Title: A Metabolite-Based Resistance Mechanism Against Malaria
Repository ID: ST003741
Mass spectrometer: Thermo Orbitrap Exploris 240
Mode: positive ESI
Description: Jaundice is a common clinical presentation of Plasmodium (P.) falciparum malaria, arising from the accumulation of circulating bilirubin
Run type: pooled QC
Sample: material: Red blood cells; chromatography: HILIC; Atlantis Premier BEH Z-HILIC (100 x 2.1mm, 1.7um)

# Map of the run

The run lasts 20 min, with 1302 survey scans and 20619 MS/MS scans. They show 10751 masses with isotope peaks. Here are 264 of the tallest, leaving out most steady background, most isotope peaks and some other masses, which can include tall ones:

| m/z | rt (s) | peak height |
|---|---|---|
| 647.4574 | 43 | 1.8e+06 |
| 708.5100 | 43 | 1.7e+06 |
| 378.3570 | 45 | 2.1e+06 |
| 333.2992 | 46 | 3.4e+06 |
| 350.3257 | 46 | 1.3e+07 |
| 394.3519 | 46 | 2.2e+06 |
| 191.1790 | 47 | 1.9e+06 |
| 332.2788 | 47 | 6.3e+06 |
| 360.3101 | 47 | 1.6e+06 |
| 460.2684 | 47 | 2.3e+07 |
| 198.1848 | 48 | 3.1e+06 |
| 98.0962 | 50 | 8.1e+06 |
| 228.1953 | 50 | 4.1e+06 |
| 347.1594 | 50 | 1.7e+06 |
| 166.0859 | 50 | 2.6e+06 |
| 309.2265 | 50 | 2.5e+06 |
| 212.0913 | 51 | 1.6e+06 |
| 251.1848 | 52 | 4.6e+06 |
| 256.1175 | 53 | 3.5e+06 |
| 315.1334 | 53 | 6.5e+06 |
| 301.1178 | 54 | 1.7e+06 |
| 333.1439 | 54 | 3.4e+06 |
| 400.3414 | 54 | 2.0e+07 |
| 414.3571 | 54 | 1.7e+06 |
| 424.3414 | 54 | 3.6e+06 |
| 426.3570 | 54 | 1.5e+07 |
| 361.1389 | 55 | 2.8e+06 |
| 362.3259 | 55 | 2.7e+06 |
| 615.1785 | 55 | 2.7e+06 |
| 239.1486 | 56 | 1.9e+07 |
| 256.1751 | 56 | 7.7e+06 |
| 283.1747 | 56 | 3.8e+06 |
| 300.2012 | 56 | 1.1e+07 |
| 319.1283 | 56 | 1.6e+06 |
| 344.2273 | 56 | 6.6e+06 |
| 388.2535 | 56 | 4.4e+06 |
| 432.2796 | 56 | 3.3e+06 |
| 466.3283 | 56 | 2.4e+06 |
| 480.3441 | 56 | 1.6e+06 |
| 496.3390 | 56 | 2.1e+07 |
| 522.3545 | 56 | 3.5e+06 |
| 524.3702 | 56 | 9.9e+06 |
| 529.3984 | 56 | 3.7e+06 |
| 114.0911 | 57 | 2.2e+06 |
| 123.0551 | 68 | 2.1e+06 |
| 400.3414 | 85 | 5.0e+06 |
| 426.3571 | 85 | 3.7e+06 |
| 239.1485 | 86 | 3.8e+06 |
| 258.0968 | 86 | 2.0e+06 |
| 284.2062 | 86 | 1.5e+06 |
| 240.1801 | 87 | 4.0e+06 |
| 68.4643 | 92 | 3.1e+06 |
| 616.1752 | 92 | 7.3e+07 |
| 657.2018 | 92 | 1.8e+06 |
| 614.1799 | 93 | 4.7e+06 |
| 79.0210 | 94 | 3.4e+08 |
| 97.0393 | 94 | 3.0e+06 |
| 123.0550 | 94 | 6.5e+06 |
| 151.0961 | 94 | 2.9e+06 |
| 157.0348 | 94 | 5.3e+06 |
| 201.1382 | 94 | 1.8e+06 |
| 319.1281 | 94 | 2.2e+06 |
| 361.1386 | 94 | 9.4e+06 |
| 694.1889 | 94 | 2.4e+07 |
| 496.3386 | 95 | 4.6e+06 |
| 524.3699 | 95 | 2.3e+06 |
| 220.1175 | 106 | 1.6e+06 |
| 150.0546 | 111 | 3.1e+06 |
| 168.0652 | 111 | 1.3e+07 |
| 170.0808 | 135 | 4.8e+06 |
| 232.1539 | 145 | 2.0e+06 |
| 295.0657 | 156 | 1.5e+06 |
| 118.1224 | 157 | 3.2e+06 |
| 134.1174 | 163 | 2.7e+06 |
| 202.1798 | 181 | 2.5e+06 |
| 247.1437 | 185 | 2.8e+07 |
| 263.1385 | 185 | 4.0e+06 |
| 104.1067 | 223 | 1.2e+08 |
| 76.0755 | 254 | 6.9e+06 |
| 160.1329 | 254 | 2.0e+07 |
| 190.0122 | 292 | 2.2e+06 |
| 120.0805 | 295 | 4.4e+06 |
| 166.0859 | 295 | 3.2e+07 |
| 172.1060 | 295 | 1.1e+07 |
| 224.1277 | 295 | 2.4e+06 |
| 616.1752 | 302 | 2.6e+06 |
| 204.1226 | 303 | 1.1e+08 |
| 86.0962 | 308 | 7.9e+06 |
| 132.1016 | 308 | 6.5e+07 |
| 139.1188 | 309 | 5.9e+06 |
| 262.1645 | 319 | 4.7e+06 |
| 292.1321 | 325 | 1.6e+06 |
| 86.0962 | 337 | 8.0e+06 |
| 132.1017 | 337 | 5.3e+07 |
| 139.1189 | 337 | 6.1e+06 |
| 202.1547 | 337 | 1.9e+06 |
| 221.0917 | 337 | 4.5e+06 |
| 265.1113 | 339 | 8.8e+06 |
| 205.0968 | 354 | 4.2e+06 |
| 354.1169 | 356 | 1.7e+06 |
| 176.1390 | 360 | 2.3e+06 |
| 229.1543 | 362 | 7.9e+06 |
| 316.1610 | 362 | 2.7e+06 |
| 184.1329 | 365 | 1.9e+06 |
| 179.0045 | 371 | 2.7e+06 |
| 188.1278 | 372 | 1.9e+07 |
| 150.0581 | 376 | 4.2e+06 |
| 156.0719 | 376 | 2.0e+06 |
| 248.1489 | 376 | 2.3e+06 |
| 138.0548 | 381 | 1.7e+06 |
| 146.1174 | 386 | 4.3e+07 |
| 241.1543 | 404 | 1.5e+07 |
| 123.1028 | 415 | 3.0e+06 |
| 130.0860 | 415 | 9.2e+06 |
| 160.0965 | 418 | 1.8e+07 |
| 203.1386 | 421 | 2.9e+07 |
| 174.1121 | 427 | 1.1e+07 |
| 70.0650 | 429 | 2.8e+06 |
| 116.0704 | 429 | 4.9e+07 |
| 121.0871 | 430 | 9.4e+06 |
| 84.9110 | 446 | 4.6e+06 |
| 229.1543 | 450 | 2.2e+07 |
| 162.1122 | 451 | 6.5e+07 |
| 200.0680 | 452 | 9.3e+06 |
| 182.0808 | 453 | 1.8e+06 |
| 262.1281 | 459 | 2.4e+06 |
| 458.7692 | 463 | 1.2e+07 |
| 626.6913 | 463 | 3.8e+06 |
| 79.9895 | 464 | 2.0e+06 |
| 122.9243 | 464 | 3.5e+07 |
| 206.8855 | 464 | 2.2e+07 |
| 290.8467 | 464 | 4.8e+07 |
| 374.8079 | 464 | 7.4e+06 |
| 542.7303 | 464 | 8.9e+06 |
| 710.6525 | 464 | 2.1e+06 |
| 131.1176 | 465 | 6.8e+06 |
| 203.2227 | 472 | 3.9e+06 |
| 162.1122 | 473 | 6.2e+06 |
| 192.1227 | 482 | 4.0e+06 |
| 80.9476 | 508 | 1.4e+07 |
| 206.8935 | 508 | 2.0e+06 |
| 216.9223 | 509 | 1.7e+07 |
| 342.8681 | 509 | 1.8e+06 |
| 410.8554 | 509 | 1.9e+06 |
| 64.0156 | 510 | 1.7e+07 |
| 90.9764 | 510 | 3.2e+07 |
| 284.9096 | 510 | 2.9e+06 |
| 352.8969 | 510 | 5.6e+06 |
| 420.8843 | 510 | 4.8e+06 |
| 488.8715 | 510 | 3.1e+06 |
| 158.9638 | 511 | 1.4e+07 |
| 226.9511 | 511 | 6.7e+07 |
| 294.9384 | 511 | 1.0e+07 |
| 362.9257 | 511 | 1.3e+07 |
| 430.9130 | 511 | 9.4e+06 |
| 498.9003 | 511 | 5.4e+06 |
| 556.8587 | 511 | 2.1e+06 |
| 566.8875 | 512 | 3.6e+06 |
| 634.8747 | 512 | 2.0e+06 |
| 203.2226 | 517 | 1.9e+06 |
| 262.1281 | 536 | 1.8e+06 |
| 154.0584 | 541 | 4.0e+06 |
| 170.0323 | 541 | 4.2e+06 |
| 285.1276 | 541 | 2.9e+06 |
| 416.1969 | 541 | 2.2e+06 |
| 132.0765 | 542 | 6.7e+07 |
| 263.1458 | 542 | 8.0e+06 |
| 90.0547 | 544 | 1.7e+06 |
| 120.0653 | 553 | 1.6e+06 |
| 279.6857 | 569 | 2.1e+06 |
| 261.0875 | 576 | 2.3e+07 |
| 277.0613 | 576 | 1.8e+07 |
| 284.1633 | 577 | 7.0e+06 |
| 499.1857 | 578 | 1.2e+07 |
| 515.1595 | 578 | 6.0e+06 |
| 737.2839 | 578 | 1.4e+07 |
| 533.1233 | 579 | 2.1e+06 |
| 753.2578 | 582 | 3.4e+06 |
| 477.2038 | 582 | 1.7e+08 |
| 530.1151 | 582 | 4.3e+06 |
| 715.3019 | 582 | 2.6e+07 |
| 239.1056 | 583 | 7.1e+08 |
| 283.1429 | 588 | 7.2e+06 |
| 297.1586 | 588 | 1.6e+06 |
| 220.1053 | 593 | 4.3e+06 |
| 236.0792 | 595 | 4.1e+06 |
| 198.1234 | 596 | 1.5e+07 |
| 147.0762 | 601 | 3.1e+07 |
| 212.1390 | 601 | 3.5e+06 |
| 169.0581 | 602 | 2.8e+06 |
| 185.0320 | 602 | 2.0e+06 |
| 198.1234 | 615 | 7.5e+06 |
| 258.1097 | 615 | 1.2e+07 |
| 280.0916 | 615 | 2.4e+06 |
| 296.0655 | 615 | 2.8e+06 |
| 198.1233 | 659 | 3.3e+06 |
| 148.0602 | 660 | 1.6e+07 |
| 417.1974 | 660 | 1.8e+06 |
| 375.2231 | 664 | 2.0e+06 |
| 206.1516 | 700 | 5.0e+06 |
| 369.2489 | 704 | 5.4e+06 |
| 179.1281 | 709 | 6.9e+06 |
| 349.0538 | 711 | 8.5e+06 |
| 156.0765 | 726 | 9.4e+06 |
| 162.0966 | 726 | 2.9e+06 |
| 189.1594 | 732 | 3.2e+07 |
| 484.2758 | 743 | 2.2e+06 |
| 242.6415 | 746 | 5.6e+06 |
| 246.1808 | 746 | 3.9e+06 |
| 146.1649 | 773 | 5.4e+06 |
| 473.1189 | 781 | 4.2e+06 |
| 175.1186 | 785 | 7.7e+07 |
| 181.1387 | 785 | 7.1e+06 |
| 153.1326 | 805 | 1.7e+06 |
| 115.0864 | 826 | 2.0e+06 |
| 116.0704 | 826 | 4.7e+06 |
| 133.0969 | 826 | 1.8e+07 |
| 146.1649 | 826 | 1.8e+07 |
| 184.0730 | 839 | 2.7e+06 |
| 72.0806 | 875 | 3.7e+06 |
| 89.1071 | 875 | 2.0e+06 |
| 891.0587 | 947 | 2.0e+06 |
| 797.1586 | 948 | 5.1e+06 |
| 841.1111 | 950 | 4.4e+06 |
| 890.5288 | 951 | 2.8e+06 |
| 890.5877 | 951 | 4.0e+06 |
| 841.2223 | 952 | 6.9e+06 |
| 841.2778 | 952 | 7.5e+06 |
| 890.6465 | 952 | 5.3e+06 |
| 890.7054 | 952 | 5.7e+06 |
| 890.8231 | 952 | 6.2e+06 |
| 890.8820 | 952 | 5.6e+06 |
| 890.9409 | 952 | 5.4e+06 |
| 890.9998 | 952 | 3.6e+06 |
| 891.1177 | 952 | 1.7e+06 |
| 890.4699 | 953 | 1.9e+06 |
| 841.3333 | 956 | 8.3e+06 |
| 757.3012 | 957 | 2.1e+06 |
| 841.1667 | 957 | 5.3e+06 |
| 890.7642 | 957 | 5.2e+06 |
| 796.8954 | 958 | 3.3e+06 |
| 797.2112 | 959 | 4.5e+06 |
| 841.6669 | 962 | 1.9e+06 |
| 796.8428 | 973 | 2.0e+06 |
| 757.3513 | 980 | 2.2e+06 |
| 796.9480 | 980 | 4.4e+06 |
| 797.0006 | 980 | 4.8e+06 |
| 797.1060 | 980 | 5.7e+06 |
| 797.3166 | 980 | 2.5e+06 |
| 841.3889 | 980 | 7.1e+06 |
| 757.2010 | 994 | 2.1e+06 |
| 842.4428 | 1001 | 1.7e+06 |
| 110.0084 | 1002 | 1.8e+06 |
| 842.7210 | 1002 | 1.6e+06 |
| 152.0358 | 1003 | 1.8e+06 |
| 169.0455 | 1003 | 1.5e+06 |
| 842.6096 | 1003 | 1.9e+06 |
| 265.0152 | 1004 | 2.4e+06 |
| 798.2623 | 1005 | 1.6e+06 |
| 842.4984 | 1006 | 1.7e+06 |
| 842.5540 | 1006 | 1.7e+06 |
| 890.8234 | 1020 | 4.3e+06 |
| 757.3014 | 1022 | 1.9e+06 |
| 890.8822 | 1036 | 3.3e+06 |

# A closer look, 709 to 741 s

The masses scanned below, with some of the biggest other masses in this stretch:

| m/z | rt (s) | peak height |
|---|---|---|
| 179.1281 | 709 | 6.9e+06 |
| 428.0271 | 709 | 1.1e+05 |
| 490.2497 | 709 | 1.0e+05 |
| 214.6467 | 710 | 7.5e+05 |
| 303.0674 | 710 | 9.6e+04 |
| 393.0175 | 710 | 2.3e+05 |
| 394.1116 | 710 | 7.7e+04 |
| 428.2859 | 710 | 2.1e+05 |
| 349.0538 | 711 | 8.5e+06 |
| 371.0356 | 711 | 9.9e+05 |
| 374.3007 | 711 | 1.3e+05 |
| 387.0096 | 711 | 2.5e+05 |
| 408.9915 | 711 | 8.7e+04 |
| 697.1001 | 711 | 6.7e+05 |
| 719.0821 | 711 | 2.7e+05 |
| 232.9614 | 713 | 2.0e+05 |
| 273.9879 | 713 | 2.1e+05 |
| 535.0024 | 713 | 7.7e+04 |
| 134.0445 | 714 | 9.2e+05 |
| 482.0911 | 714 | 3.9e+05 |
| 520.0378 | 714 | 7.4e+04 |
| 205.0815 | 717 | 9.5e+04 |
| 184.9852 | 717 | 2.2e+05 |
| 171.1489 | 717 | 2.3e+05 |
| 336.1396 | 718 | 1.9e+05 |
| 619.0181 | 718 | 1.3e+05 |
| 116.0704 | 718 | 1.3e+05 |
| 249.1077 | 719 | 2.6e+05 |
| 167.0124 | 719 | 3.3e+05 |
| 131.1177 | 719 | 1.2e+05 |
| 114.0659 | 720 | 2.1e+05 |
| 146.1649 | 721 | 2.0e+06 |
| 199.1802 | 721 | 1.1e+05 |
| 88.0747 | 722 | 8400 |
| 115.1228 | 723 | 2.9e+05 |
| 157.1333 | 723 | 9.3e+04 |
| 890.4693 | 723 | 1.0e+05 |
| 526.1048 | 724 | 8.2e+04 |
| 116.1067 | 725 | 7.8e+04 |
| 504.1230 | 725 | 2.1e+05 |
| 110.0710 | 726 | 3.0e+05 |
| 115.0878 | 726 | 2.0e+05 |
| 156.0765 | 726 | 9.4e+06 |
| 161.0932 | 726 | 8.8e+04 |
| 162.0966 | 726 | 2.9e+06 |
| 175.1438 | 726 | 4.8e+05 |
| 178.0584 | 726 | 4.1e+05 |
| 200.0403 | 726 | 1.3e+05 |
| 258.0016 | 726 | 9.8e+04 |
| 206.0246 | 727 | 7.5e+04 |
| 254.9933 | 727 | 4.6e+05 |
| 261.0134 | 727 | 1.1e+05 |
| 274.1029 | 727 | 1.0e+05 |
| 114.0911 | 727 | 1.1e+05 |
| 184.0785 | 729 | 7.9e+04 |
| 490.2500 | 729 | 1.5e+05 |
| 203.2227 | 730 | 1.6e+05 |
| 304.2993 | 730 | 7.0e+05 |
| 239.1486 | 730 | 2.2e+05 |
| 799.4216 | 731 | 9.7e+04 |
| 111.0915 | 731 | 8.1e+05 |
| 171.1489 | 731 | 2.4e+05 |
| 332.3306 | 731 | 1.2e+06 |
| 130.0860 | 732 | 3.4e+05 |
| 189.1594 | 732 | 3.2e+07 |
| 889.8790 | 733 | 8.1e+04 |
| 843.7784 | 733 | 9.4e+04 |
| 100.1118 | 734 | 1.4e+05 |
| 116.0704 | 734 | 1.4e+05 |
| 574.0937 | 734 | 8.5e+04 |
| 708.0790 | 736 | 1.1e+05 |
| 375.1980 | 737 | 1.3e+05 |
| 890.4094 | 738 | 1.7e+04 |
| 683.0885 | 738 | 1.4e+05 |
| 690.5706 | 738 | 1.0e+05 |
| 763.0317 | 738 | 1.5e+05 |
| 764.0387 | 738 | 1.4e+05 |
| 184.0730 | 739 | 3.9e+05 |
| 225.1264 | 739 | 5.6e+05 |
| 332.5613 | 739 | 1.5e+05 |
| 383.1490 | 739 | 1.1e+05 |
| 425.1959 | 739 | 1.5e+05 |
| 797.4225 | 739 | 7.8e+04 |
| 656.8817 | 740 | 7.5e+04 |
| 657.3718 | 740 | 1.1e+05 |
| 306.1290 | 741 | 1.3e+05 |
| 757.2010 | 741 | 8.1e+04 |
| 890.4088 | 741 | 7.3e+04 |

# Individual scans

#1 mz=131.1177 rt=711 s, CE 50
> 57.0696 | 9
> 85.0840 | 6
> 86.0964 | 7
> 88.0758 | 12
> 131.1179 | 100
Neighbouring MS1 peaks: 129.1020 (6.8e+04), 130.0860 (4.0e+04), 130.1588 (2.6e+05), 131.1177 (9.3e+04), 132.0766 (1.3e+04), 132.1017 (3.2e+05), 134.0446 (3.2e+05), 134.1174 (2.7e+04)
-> Neutral losses: CH3NO to 86.0964. Fragments: 88.0758 C4H10NO+, 86.0964 C5H12N+, 57.0696 C4H9+. C6H15N2O+; most likely C6H14N2O as [M+H]+. No structure assigned.
Ranked candidates for C6H14N2O [M+H]+:
N-[(tert-butylamino)methyl]formamide, CC(C)(C)NCNC=O, p=0.10
isoleucinamide, CCC(C)C(N)C(N)=O, p=0.04
CC(C)CC(N)C(N)=O, p=0.04
not listed, p=0.82

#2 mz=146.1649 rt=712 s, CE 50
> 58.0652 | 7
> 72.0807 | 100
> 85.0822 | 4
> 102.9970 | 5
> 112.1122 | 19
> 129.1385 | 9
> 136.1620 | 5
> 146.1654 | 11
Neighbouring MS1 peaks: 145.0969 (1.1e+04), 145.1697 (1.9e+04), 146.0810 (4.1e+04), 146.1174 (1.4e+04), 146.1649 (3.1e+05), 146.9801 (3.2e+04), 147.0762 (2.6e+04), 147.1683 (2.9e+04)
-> [M+H]+ of C7H19N3, probably spermidine, NCCCCNCCCN. Class: Organonitrogen compounds.
Ranked candidates for C7H19N3 [M+H]+:
spermidine, NCCCCNCCCN, p=0.90
not listed, p=0.10

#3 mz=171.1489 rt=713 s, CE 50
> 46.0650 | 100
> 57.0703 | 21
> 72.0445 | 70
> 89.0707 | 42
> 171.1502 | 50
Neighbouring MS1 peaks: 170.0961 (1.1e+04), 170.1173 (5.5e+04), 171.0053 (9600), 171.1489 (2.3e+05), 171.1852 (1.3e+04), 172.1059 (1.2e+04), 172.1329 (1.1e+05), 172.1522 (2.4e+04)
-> Fragments: 72.0445 C3H6NO+, 46.0650 C2H8N+. C9H19N2O+; most likely C9H18N2O as [M+H]+. No structure assigned. Class: Organic carbonic acids and derivatives.
Ranked candidates for C9H18N2O [M+H]+:
3-Cyclohexyl-1,1-dimethylurea, CN(C)C(=O)NC1CCCCC1, p=0.09
1-Cyclohexyl-3-ethylurea, CCNC(=O)NC1CCCCC1, p=0.03
not listed, p=0.88

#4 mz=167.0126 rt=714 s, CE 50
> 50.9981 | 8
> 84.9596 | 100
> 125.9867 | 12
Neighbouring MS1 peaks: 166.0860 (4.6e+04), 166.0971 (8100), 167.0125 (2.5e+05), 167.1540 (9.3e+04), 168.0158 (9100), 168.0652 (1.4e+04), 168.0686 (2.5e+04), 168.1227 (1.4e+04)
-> Probably not a sample metabolite as such: calcium adduct ion, CaC5H7N2O2+. A better scan would help confirm this.

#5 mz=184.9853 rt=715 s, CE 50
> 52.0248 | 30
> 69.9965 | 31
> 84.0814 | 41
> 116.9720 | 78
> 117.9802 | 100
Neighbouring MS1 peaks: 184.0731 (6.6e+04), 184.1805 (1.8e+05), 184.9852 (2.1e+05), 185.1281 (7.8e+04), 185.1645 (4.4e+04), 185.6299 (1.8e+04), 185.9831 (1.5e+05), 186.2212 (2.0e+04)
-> Reads as inorganic or metal-containing ion. A better scan would help confirm this.

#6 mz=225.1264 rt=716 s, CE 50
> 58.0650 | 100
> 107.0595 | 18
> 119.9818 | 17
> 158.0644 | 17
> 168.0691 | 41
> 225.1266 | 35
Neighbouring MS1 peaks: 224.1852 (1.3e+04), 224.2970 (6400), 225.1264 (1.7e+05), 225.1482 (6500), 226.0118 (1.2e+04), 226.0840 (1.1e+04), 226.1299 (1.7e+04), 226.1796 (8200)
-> Peaks explained: 168.0691 C5H14NO3S+, 107.0595 C6H7N2+, 58.0650 C3H8N+. Ion formula probably C8H21N2O3S+.

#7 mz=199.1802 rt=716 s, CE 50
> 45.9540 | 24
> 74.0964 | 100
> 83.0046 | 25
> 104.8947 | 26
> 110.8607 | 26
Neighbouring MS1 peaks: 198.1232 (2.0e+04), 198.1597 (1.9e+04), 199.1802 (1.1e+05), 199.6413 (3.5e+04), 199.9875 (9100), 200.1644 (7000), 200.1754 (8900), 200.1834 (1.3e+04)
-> Ion formula probably C11H23N2O+. Some main peaks are unassigned, so the spectrum may be mixed.

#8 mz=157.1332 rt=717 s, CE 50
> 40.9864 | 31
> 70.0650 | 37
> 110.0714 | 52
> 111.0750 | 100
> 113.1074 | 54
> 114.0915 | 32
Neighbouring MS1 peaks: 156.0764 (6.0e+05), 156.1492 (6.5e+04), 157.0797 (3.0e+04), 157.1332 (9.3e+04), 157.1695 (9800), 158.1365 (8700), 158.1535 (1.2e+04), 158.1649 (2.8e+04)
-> Composition C8H17N2O+; not identified further. A better scan would help confirm this.

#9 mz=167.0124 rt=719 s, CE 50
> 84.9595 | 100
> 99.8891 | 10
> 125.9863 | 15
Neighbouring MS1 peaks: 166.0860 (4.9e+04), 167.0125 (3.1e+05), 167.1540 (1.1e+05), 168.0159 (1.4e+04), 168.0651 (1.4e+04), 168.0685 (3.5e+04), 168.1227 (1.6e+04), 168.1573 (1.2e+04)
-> Reads as inorganic or metal-containing ion. A better scan would help confirm this.

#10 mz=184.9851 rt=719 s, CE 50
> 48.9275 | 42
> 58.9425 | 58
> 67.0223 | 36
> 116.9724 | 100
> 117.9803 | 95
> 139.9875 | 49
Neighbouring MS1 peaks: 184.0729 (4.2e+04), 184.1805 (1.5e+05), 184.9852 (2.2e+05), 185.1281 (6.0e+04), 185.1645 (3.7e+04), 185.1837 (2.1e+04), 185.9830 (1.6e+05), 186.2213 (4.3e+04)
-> Reads as inorganic or metal-containing ion.

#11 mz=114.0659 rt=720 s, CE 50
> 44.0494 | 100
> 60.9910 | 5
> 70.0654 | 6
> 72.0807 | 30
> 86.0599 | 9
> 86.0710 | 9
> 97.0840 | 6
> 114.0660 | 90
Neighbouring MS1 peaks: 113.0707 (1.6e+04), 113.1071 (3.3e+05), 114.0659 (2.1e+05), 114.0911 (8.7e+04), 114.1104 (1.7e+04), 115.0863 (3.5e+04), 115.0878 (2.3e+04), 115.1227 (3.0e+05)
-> Fragments: 86.0710 C3H8N3+, 44.0494 C2H6N+. [M+H]+ of C4H7N3O, probably Creatinine, CN1CC(=O)NC1=N.
Ranked candidates for C4H7N3O [M+H]+:
Creatinine, CN1CC(=O)NC1=N, p=0.87
not listed, p=0.13

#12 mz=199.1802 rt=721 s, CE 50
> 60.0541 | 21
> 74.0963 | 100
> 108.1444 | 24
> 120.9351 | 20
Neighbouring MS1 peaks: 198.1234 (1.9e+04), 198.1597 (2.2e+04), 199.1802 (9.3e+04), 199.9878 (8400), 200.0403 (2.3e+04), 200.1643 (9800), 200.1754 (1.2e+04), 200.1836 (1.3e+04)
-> C11H23N2O+; most likely C11H22N2O as [M+H]+. No structure assigned.

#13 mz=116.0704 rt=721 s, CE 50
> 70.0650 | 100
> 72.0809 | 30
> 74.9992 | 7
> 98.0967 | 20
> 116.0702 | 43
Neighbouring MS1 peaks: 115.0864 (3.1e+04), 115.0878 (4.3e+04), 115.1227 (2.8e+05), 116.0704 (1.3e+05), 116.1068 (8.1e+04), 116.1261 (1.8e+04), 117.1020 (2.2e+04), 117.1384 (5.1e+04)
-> Neutral losses: CO2 to 72.0809, CH2O2 to 70.0650. Fragment formulas: 72.0809 C4H10N+, 70.0650 C4H8N+. C5H10NO2+; most likely C5H9NO2 as [M+H]+. No structure assigned.
Ranked candidates for C5H9NO2 [M+H]+:
Proline, O=C(O)C1CCCN1, p=0.37
not listed, p=0.63

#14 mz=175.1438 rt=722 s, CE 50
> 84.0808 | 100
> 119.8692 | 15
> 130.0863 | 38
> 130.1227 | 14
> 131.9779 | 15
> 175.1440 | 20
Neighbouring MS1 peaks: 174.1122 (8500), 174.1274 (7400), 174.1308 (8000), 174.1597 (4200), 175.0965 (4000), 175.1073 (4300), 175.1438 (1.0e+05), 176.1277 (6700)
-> Neutral losses: CH3NO to 130.1227, C2H7N to 130.0863, C3H9NO2 to 84.0808. Peaks explained: 130.1227 C7H16NO+, 130.0863 C6H12NO2+, 84.0808 C5H10N+. C8H19N2O2+; most likely C8H18N2O2 as [M+H]+. No structure assigned. Class: Carboxylic acids and derivatives.
Ranked candidates for C8H18N2O2 [M+H]+:
N6,N6-Dimethyllysine, CN(C)CCCCC(N)C(=O)O, p=0.37
2-amino-6-(ethylamino)hexanoic acid, CCNCCCCC(N)C(=O)O, p=0.05
not listed, p=0.58

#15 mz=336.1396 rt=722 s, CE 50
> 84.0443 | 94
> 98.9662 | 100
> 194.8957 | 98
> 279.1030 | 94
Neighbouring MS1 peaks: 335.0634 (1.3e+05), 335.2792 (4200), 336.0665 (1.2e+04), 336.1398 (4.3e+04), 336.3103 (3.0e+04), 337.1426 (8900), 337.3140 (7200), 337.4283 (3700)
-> Ion formula probably C12H22N3O8+. A better scan would help confirm this. Some main peaks are unassigned, so the spectrum may be mixed.

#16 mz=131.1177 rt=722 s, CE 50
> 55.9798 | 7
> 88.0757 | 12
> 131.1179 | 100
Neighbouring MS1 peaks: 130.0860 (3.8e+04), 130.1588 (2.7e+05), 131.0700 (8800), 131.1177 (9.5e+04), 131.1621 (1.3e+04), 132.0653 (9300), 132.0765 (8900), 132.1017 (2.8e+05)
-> C6H15N2O+; most likely C6H14N2O as [M+H]+. No structure assigned. A better scan would help confirm this.

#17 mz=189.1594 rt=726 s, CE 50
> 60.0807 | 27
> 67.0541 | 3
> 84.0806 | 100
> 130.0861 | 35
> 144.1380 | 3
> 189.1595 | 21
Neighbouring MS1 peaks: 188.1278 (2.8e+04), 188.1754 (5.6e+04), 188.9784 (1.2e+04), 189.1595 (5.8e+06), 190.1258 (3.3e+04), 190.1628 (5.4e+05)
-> Assigned ions: 130.0861 C6H12NO2+, 84.0806 C5H10N+. C9H20N2O2, seen as [M+H]+. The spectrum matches Nepsilon,nepsilon,nepsilon-trimethyllysine, C[N+](C)(C)CCCCC(N)C(=O)[O-] (MSI level 2).

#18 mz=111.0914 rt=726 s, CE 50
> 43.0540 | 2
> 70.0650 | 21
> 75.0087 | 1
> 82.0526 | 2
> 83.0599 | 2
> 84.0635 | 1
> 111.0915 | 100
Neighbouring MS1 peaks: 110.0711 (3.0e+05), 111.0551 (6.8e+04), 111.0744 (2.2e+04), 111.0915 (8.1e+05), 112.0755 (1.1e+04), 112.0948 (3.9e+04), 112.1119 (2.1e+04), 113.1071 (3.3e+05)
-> Peaks explained: 70.0650 C4H8N+, 43.0540 C3H7+. Composition C6H11N2+; not identified further.

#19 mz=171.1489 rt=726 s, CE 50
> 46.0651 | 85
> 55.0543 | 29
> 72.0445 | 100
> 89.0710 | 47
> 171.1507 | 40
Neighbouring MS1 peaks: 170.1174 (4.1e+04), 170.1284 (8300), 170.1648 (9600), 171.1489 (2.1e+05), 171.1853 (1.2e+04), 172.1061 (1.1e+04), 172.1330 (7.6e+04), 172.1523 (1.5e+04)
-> Fragment formulas: 72.0445 C3H6NO+, 46.0651 C2H8N+. [M+H]+ of C9H18N2O: 3-Cyclohexyl-1,1-dimethylurea, CN(C)C(=O)NC1CCCCC1. Class: Organic carbonic acids and derivatives.
Ranked candidates for C9H18N2O [M+H]+:
3-Cyclohexyl-1,1-dimethylurea, CN(C)C(=O)NC1CCCCC1, p=0.92
not listed, p=0.08

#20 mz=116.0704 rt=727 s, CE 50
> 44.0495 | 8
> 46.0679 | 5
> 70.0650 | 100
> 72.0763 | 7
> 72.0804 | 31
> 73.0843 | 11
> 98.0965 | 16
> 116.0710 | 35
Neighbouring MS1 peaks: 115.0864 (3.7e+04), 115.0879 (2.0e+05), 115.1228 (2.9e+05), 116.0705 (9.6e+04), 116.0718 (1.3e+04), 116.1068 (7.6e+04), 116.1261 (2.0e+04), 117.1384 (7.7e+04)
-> Assigned product ions: 72.0804 C4H10N+, 70.0650 C4H8N+, 44.0495 C2H6N+. [M+H]+ of C5H9NO2: Proline, O=C(O)C1CCCN1. Class: Carboxylic acids and derivatives.
Ranked candidates for C5H9NO2 [M+H]+:
Proline, O=C(O)C1CCCN1, p=0.91
not listed, p=0.09

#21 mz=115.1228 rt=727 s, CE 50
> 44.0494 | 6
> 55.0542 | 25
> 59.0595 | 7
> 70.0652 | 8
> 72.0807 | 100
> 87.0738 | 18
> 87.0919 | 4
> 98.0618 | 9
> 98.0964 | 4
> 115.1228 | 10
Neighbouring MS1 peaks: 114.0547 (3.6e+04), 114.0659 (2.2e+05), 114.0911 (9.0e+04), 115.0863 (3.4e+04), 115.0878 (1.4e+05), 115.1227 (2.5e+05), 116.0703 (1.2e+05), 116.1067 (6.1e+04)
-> Fragments: 87.0919 C4H11N2+, 72.0807 C4H10N+, 70.0652 C4H8N+, 59.0595 C2H7N2+, 55.0542 C4H7+, 44.0494 C2H6N+. C6H15N2+; most likely C6H14N2 as [M+H]+. No structure assigned.
Ranked candidates for C6H14N2 [M+H]+:
2,4,5-trimethylimidazolidine, CC1NC(C)C(C)N1, p=0.05
2-methyl-1,3-diazepane, CC1NCCCCN1, p=0.04
N'-ethenylbutane-1,4-diamine, C=CNCCCCN, p=0.04
2-(aziridin-1-yl)-2-methylpropan-1-amine, CC(C)(CN)N1CC1, p=0.03
not listed, p=0.84

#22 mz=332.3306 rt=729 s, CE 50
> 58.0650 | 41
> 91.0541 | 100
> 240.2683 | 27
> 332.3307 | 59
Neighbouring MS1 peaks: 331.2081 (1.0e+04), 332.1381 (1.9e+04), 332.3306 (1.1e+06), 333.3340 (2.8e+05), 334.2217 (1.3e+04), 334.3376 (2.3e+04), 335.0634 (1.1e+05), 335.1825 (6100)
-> Assigned ions: 240.2683 C16H34N+, 91.0541 C7H7+, 58.0650 C3H8N+. Composition C23H42N+; not identified further. Class: Benzene and substituted derivatives.

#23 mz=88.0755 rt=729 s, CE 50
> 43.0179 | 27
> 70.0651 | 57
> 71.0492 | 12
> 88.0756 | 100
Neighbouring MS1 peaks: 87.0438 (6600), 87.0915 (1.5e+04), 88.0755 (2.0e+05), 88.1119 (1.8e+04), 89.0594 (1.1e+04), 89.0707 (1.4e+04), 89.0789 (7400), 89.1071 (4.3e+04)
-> Peaks explained: 71.0492 C4H7O+, 70.0651 C4H8N+, 43.0179 C2H3O+. C4H10NO+; most likely C4H9NO as [M+H]+. No structure assigned.
Ranked candidates for C4H9NO [M+H]+:
3-aminobutan-2-one, CC(=O)C(C)N, p=0.23
4-iminobutan-2-ol, CC(O)CC=N, p=0.03
not listed, p=0.74

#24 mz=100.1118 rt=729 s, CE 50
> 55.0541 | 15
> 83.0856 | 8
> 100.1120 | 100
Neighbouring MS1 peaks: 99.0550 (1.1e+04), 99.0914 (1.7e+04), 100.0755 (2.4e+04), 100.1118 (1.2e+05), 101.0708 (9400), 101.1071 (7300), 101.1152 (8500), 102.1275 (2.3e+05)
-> Composition C6H14N+; not identified further.

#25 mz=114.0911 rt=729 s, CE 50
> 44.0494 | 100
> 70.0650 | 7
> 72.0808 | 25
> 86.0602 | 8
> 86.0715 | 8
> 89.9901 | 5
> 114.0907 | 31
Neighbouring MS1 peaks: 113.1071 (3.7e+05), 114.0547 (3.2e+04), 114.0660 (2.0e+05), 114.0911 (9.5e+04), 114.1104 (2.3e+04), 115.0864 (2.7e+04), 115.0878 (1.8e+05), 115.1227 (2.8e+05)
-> Assigned ions: 86.0602 C4H8NO+, 72.0808 C4H10N+, 70.0650 C4H8N+, 44.0494 C2H6N+. Composition C6H12NO+; not identified further.

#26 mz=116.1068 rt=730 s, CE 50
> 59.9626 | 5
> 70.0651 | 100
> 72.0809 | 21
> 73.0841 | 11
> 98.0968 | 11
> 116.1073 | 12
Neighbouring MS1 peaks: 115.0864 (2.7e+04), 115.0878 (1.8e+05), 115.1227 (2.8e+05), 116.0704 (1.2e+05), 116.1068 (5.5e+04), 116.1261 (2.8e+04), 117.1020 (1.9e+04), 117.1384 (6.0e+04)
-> Fragments: 98.0968 C6H12N+, 72.0809 C4H10N+, 70.0651 C4H8N+. Composition C6H14NO+; not identified further.

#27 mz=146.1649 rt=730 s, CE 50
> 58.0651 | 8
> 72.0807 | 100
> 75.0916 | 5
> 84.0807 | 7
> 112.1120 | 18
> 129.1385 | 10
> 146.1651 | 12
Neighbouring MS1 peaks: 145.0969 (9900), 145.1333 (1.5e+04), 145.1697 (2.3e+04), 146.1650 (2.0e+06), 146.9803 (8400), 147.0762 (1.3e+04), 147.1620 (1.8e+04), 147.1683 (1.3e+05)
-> Losses: H3N (ammonia) to 129.1385. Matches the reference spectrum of spermidine. Formula C7H19N3, ion [M+H]+, structure NCCCCNCCCN. Class: Organic nitrogen compounds > Organonitrogen compounds.

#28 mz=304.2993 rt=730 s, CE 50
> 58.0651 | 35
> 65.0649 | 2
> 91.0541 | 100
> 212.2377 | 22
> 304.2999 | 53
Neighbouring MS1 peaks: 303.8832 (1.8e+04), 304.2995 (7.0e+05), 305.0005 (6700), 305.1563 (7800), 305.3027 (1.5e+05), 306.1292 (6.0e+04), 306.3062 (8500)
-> Peaks explained: 212.2377 C14H30N+, 91.0541 C7H7+, 58.0651 C3H8N+. [M]+ of C21H38N: Benzododecinium, CCCCCCCCCCCC[N+](C)(C)Cc1ccccc1, or an isomer much like it. Class: Benzene and substituted derivatives.

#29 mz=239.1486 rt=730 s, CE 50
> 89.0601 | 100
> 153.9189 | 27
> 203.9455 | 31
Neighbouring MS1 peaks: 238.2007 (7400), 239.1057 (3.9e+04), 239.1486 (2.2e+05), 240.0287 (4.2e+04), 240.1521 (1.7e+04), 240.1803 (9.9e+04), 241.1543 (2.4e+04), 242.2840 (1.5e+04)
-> Composition C10H23O6+; not identified further.
Ranked candidates for C10H22O6 [M+H]+:
pentaethylene glycol, OCCOCCOCCOCCOCCO, p=0.48
not listed, p=0.52

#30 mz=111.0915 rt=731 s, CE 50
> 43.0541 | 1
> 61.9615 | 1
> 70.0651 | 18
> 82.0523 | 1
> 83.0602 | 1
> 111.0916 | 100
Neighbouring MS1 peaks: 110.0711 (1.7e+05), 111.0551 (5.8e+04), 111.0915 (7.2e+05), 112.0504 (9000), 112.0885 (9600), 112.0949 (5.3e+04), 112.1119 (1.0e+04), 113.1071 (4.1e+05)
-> Peaks explained: 83.0602 C4H7N2+, 70.0651 C4H8N+, 43.0541 C3H7+. Composition C6H11N2+; not identified further.

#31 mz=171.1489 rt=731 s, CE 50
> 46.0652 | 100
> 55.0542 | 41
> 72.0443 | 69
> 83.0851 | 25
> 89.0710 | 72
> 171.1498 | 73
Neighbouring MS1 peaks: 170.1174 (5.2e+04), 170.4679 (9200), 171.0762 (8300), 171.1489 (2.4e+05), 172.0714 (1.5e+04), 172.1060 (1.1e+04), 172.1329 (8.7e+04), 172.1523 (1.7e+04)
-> Assigned product ions: 89.0710 C3H9N2O+, 72.0443 C3H6NO+, 55.0542 C4H7+, 46.0652 C2H8N+. [M+H]+ of C9H18N2O: 3-Cyclohexyl-1,1-dimethylurea, CN(C)C(=O)NC1CCCCC1. Class: Organic carbonic acids and derivatives.
Ranked candidates for C9H18N2O [M+H]+:
3-Cyclohexyl-1,1-dimethylurea, CN(C)C(=O)NC1CCCCC1, p=0.92
not listed, p=0.08

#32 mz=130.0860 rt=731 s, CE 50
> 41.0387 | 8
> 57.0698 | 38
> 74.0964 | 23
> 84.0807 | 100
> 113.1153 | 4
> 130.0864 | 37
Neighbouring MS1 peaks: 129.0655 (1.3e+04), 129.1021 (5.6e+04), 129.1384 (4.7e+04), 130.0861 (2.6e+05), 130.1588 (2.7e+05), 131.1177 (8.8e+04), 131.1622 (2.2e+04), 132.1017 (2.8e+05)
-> Composition C6H12NO2+; not identified further. Possibly formed in the source.

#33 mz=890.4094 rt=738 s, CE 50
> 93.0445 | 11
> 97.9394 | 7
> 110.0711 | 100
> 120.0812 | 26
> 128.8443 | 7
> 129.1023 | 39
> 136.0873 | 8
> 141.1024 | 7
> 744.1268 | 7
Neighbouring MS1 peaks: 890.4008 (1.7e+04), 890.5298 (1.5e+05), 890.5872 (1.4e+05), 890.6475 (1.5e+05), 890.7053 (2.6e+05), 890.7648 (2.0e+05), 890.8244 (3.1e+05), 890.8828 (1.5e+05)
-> By mass alone: 141.1024 C7H13N2O+, 129.1023 C6H13N2O+, 110.0711 C5H8N3+, 93.0445 C5H5N2+. Possible markers: 110.0711 (histidine immonium). The spectrum may be mixed.

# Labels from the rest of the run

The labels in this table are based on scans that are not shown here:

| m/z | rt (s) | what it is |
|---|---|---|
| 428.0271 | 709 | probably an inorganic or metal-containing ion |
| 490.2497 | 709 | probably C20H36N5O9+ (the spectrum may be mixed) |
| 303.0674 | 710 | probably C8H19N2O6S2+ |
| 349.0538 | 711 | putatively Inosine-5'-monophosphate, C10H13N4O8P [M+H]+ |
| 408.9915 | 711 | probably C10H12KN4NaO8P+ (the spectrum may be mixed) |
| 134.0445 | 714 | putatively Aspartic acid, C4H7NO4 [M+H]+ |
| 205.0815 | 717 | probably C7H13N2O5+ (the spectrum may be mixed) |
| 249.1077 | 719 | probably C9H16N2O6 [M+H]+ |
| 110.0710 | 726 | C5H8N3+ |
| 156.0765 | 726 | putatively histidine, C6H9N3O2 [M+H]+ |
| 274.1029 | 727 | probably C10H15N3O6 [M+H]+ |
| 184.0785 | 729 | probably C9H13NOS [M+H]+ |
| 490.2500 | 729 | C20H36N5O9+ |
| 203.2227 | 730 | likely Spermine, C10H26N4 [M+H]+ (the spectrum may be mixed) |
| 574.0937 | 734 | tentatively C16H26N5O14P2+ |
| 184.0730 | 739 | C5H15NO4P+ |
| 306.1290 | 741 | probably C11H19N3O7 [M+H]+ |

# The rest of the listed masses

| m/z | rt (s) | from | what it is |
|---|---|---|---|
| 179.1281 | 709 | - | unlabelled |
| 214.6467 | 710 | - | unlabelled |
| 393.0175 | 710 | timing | probably [M+2Na-H]+ of the molecule that gives 349.0538 (putatively Inosine-5'-monophosphate) |
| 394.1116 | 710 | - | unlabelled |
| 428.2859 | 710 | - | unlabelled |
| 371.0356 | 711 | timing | probably [M+Na]+ of the molecule that gives 349.0538 (putatively Inosine-5'-monophosphate) |
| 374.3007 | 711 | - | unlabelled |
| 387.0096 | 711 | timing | probably [M+K]+ of the molecule that gives 349.0538 (putatively Inosine-5'-monophosphate) |
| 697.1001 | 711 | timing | probably [2M+H]+ of the molecule that gives 349.0538 (putatively Inosine-5'-monophosphate) |
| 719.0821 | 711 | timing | probably [2M+Na]+ of the molecule that gives 349.0538 (putatively Inosine-5'-monophosphate) |
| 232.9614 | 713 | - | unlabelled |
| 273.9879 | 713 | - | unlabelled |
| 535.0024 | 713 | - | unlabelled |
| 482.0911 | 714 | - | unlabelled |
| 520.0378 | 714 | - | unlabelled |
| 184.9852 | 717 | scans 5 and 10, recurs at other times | probably an inorganic or metal-containing ion (perhaps background, or a peak's tail) |
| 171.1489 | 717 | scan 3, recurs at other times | probably C9H18N2O [M+H]+ (perhaps background, or a peak's tail) |
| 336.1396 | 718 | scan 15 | tentatively C12H22N3O8+ (the spectrum may be mixed) |
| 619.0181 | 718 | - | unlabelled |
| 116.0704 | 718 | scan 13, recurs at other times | probably C5H9NO2 [M+H]+ (perhaps background, or a peak's tail) |
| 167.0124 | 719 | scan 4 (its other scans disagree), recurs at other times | probably a calcium adduct ion (perhaps background, or a peak's tail) |
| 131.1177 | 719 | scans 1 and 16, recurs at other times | probably C6H14N2O [M+H]+ (perhaps background, or a peak's tail) |
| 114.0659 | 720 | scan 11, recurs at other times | likely Creatinine, C4H7N3O [M+H]+ (perhaps background, or a peak's tail) |
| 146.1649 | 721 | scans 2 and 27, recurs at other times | likely spermidine, C7H19N3 [M+H]+ (perhaps background, or a peak's tail) |
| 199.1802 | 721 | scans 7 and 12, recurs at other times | probably C11H22N2O [M+H]+ (perhaps background, or a peak's tail) |
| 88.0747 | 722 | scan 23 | probably C4H9NO [M+H]+ |
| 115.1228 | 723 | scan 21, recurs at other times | probably C6H14N2 [M+H]+ (perhaps background, or a peak's tail) |
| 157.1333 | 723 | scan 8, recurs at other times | probably C8H17N2O+ (perhaps background, or a peak's tail) |
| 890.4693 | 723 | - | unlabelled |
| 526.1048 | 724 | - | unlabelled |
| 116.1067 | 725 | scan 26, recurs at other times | C6H14NO+ (perhaps background, or a peak's tail) |
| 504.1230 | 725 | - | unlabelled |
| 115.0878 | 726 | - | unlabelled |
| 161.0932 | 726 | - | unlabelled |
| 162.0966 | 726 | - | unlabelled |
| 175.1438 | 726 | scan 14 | probably C8H18N2O2 [M+H]+ |
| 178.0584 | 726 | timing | probably [M+Na]+ of the molecule that gives 156.0765 (putatively histidine) |
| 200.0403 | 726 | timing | probably [M+2Na-H]+ of the molecule that gives 156.0765 (putatively histidine) |
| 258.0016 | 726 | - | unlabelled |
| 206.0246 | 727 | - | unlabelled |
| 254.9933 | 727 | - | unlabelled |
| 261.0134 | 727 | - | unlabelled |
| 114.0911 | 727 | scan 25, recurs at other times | C6H12NO+ (perhaps background, or a peak's tail) |
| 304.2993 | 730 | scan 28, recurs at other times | Benzododecinium or an isomer, C21H38N [M]+, usually a lab contaminant (perhaps background, or a peak's tail) |
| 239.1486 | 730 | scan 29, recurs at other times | C10H23O6+ (perhaps background, or a peak's tail) |
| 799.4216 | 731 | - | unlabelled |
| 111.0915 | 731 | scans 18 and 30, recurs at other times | C6H11N2+ (perhaps background, or a peak's tail) |
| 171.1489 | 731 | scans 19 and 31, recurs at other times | 3-Cyclohexyl-1,1-dimethylurea, C9H18N2O [M+H]+ (perhaps background, or a peak's tail) |
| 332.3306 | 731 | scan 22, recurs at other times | C23H42N+ (perhaps background, or a peak's tail) |
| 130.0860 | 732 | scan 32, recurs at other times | C6H12NO2+ (perhaps background, or a peak's tail) |
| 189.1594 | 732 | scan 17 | putatively Nepsilon,nepsilon,nepsilon-trimethyllysine, C9H20N2O2 [M+H]+ |
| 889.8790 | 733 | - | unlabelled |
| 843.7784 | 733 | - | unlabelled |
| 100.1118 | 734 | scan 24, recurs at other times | C6H14N+ (perhaps background, or a peak's tail) |
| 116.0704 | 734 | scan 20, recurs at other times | Proline, C5H9NO2 [M+H]+ (perhaps background, or a peak's tail) |
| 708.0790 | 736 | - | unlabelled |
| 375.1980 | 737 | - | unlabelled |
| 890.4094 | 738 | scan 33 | unlabelled |
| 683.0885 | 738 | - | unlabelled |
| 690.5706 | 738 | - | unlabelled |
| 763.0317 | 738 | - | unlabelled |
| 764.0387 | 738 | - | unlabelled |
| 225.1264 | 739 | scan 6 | tentatively C8H21N2O3S+ |
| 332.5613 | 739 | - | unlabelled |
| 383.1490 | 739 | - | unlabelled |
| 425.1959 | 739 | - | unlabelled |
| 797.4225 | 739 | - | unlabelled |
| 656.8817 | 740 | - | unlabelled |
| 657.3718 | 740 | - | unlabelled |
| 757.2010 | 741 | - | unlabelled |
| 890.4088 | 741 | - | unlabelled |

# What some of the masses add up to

- At 711 s, 6 masses probably come from one molecule, putatively Inosine-5'-monophosphate (C10H13N4O8P): 349.0538 [M+H]+, 371.0356 [M+Na]+, 387.0096 [M+K]+, 393.0175 [M+2Na-H]+, 697.1001 [2M+H]+ and 719.0821 [2M+Na]+.
- At 726 s, 3 masses probably come from one molecule, putatively histidine (C6H9N3O2): 156.0765 [M+H]+, 178.0584 [M+Na]+ and 200.0403 [M+2Na-H]+.